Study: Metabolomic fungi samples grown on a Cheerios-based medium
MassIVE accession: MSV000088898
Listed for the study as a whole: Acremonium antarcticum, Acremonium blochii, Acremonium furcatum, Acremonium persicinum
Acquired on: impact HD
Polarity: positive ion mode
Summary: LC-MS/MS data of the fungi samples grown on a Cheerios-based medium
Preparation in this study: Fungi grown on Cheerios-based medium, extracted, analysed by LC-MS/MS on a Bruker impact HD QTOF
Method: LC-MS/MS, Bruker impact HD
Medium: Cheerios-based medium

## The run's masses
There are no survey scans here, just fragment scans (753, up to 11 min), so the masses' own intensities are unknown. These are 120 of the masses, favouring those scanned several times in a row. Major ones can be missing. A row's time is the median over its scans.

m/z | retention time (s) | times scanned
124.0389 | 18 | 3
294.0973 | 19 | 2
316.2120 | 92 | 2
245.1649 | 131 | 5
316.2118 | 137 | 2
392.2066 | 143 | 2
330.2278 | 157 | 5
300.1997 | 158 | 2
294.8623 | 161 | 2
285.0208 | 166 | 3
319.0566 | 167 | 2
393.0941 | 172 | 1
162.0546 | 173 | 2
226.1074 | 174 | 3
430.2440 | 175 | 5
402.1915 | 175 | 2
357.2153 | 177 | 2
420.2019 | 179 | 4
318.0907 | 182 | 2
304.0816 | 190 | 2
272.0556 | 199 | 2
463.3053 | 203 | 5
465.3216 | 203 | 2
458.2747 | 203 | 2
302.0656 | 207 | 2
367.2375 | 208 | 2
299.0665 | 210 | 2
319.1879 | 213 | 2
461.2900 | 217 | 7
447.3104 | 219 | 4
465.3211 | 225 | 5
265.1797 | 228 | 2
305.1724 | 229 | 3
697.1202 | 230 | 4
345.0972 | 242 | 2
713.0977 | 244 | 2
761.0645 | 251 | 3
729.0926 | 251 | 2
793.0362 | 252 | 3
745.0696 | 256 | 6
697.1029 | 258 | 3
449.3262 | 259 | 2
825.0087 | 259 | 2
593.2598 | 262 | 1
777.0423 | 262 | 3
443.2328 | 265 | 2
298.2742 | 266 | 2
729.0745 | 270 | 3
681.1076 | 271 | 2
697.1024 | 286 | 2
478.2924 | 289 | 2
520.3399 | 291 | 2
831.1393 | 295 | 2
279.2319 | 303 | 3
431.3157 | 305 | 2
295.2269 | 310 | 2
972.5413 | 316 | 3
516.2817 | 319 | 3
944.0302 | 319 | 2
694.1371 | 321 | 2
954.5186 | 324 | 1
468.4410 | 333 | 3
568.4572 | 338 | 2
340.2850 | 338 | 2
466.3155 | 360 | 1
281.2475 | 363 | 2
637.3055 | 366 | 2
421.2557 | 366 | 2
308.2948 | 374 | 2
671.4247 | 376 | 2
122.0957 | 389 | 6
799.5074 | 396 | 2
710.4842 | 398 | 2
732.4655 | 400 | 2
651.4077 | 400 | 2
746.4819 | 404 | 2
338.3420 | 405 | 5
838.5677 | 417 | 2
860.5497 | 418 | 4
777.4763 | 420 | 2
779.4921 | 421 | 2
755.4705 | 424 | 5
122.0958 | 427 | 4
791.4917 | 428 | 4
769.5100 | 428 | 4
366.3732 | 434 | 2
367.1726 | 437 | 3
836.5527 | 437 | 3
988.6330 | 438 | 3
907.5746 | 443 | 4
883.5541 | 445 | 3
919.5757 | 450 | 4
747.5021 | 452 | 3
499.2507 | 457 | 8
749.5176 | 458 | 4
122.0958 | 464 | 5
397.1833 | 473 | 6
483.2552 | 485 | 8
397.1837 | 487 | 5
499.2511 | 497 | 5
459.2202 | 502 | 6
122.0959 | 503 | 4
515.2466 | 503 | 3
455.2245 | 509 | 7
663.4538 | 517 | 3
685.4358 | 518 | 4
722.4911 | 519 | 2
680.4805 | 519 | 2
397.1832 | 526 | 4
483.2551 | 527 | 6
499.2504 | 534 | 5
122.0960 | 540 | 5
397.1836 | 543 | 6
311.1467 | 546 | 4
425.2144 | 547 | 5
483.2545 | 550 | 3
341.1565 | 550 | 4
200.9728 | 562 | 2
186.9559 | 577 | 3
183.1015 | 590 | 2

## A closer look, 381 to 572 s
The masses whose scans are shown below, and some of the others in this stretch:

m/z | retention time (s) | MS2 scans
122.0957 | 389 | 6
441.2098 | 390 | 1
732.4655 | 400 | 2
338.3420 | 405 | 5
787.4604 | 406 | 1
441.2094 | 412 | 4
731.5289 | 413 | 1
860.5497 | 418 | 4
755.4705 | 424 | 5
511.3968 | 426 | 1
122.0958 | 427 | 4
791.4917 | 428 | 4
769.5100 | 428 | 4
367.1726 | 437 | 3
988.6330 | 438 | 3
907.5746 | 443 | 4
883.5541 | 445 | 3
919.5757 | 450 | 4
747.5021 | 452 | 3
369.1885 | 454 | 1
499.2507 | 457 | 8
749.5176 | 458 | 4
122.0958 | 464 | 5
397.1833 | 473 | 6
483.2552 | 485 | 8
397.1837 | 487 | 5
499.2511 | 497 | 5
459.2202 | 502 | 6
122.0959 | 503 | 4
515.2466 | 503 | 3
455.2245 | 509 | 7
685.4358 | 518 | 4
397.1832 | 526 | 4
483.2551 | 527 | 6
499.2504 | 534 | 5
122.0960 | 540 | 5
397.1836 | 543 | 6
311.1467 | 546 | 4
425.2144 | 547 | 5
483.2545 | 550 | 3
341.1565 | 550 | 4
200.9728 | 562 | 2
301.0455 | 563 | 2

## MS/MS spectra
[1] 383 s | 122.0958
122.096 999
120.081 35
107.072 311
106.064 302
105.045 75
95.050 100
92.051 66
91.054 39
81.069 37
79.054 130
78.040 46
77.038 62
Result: Likely formula C8H11N ([M+H]+, ion C8H12N+).
Fragment ions: 77.038: C6H5+ (loss of C2H7N); 79.054: C6H7+ (loss of C2H5N); 81.069: C6H9+ (loss of C2H3N); 91.054: C7H7+ (loss of CH5N); 106.064: C7H8N+ (loss of CH4); 107.072: C7H9N+•; 122.096: C8H12N+ precursor
Possible structures for C8H11N [M+H]+ (probability): 21% 2,4,6-Trimethylpyridine, Cc1cc(C)nc(C)c1; 4% 3,5-Xylidine, Cc1cc(C)cc(N)c1; 3% 2,3-Xylidine, Cc1cccc(N)c1C; 3% 2,4-Dimethylaniline, Cc1ccc(N)c(C)c1; 69% something else

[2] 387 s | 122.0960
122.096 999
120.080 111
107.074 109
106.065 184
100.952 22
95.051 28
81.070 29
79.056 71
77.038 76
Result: Likely formula C8H11N ([M+H]+, ion C8H12N+).

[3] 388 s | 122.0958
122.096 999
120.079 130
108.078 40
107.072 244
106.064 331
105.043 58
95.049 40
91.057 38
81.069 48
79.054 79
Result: Small ions: 81.069 C6H9+, 79.054 C6H7+.

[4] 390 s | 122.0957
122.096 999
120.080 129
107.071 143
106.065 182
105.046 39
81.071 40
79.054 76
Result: Likely formula C8H11N ([M+H]+, ion C8H12N+).

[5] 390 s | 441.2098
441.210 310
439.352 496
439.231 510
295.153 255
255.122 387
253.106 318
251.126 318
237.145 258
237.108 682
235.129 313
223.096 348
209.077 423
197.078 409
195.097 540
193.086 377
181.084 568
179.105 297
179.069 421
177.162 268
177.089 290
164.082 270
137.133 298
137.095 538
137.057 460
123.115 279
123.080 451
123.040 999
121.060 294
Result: Likely formula C20H34O9 ([M+Na]+, ion C20H34NaO9+). A better scan would help confirm this.
Fragment ions: 137.057: C6H10NaO2+; 137.133: C10H17+; 164.082: C10H12O2+•; 177.089: C9H14NaO2+; 179.069: C10H11O3+; 179.105: C9H16NaO2+; 181.084: C8H14NaO3+; 193.086: C11H13O3+; 197.078: C8H14NaO4+; 209.077: C9H14NaO4+; 223.096: C12H15O4+; 235.129: C12H20NaO3+; 237.145: C12H22NaO3+; 253.106: C13H17O5+; 255.122: C13H19O5+; 295.153: C16H23O5+; 441.210: C20H34NaO9+ precursor

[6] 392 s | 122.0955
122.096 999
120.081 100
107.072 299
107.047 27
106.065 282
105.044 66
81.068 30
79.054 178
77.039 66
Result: Likely formula C8H11N ([M+H]+, ion C8H12N+).
Fragment ions: 77.039: C6H5+ (loss of C2H7N); 79.054: C6H7+ (loss of C2H5N); 106.065: C7H8N+ (loss of CH4); 107.072: C7H9N+•; 122.096: C8H12N+ precursor
Possible structures for C8H11N [M+H]+ (probability): 21% 2,4,6-Trimethylpyridine, Cc1cc(C)nc(C)c1; 4% 3,5-Xylidine, Cc1cc(C)cc(N)c1; 3% 2,3-Xylidine, Cc1cccc(N)c1C; 3% 2,4-Dimethylaniline, Cc1ccc(N)c(C)c1; 69% something else

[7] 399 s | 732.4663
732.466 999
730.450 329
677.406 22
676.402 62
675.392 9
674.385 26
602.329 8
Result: Mass differences fit C4H8 to 676.402. Formula candidates: C39H67NNaO10+, score 0.49.

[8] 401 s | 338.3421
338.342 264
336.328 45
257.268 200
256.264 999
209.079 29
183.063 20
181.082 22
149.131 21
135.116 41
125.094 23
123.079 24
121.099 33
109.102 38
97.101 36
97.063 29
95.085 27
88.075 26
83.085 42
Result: [M+H]+ of C22H43NO; probably N-cyclohexylhexadecanamide, CCCCCCCCCCCCCCCC(=O)NC1CCCCC1 or a near isomer.
Fragment ions: 83.085: C6H11+; 135.116: C10H15+; 256.264: C16H34NO+ (loss of C6H10); 338.342: C22H44NO+ precursor

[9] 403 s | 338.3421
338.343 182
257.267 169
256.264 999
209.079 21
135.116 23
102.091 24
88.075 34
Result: [M+H]+ of C22H43NO; probably N-cyclohexylhexadecanamide, CCCCCCCCCCCCCCCC(=O)NC1CCCCC1 or a near isomer.
Fragment ions: 256.264: C16H34NO+ (loss of C6H10); 338.343: C22H44NO+ precursor

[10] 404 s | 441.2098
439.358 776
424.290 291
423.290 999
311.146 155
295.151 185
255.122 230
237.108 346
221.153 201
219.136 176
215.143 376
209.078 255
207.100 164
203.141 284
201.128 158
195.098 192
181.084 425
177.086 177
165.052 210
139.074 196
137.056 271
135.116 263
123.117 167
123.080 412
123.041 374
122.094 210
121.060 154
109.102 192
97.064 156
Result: Likely formula C20H34O9 ([M+Na]+, ion C20H34NaO9+). A better scan would help confirm this.
Fragment ions: 97.064: C6H9O+; 109.102: C8H13+; 123.117: C9H15+; 135.116: C10H15+; 139.074: C6H12NaO2+; 165.052: C7H10NaO3+; 181.084: C8H14NaO3+; 195.098: C9H16NaO3+; 203.141: C12H20NaO+; 207.100: C10H16NaO3+; 209.078: C9H14NaO4+; 215.143: C15H19O+; 219.136: C12H20NaO2+; 221.153: C14H21O2+; 237.108: C11H18NaO4+; 255.122: C13H19O5+; 295.151: C14H24NaO5+; 311.146: C14H24NaO6+

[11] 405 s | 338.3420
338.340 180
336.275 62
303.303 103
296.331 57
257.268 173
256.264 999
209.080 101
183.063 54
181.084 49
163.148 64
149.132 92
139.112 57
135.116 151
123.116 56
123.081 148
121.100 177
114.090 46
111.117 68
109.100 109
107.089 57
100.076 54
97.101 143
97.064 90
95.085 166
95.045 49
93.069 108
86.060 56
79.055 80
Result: Likely formula C22H43NO ([M+H]+, ion C22H44NO+).
Fragment ions: 79.055: C6H7+; 86.060: C4H8NO+; 93.069: C7H9+; 95.085: C7H11+; 97.064: C6H9O+; 97.101: C7H13+; 100.076: C5H10NO+; 111.117: C8H15+; 114.090: C6H12NO+; 121.100: C9H13+; 123.116: C9H15+; 135.116: C10H15+; 139.112: C9H15O+; 149.132: C11H17+; 163.148: C12H19+; 256.264: C16H34NO+ (loss of C6H10); 296.331: C20H42N+ (loss of C2H2O); 338.340: C22H44NO+ precursor

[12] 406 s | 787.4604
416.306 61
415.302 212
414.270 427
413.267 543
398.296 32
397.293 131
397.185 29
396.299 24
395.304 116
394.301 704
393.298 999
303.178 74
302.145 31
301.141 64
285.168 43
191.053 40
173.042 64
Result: Tentative composition C42H68NaO12+.
Fragment ions: 173.042: C5H10NaO5+; 191.053: C5H12NaO6+; 285.168: C15H25O5+; 301.141: C16H22NaO4+; 303.178: C13H28NaO6+; 393.298: C24H41O4+; 413.267: C26H37O4+; 415.302: C21H44NaO6+

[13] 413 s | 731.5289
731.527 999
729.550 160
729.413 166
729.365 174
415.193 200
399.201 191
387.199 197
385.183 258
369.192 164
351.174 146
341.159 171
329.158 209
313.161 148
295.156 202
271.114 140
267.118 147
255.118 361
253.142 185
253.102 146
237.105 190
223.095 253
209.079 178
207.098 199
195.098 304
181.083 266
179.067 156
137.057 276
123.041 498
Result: No annotation.

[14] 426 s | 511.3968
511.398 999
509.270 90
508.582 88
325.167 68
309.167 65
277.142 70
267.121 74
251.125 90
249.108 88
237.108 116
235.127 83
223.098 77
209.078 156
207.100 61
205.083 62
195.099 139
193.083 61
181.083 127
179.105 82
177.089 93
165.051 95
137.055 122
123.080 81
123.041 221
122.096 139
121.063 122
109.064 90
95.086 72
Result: Small ions: 122.096 C8H12N+, 109.064 C7H9O+, 95.086 C7H11+.

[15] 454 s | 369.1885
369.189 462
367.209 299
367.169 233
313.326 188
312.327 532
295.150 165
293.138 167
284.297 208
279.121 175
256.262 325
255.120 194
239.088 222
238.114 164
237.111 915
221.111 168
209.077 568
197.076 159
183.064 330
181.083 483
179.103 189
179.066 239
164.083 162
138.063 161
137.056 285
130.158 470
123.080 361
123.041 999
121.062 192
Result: Small ions: 130.158 C8H20N+.

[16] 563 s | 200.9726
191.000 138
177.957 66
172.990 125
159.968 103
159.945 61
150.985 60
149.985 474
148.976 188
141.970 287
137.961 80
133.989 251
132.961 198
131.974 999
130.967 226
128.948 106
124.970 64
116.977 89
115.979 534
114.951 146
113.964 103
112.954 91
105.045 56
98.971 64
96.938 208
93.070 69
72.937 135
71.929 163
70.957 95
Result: Reads as inorganic or metal-containing ion.

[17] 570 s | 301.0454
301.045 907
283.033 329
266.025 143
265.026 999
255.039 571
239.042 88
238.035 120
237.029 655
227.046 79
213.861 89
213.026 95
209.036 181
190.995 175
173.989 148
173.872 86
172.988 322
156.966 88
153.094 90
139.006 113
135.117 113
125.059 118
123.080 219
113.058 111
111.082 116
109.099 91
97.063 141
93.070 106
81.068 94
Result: Tentative composition C14H9N2O6+.

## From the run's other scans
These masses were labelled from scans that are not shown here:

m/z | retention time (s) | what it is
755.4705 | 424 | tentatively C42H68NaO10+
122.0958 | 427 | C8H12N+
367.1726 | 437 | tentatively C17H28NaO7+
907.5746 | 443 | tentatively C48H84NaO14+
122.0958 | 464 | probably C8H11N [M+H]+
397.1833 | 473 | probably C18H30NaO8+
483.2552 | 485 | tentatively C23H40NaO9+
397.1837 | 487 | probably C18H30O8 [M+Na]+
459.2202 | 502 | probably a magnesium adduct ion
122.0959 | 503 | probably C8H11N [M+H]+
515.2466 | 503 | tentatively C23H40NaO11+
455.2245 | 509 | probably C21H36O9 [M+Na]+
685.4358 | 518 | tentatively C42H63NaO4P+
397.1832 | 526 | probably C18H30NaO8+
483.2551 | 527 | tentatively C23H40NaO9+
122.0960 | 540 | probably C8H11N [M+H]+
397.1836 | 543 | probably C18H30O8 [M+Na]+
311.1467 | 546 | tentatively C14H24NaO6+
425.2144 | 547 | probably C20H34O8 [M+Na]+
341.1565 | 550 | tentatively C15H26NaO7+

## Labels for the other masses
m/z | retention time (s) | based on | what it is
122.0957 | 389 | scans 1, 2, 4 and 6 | probably C8H11N [M+H]+
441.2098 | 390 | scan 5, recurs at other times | probably C20H34O9 [M+Na]+ (perhaps background, or a peak's tail)
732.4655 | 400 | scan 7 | unassigned
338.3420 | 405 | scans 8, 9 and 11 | likely N-cyclohexylhexadecanamide or an isomer, C22H43NO [M+H]+, usually a lab contaminant
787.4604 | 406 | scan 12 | tentatively C42H68NaO12+
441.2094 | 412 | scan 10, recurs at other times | probably C20H34O9 [M+Na]+ (perhaps background, or a peak's tail)
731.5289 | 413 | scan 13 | unassigned
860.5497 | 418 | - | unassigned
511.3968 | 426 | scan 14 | unassigned
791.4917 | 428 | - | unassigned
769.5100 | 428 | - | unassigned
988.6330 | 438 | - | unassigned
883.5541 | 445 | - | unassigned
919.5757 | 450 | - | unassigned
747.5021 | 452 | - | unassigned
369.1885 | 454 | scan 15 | unassigned
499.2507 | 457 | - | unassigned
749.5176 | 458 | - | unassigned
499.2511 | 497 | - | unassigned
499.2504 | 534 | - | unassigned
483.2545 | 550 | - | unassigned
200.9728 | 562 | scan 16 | probably an inorganic or metal-containing ion
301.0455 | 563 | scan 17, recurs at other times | tentatively C14H9N2O6+ (perhaps background, or a peak's tail)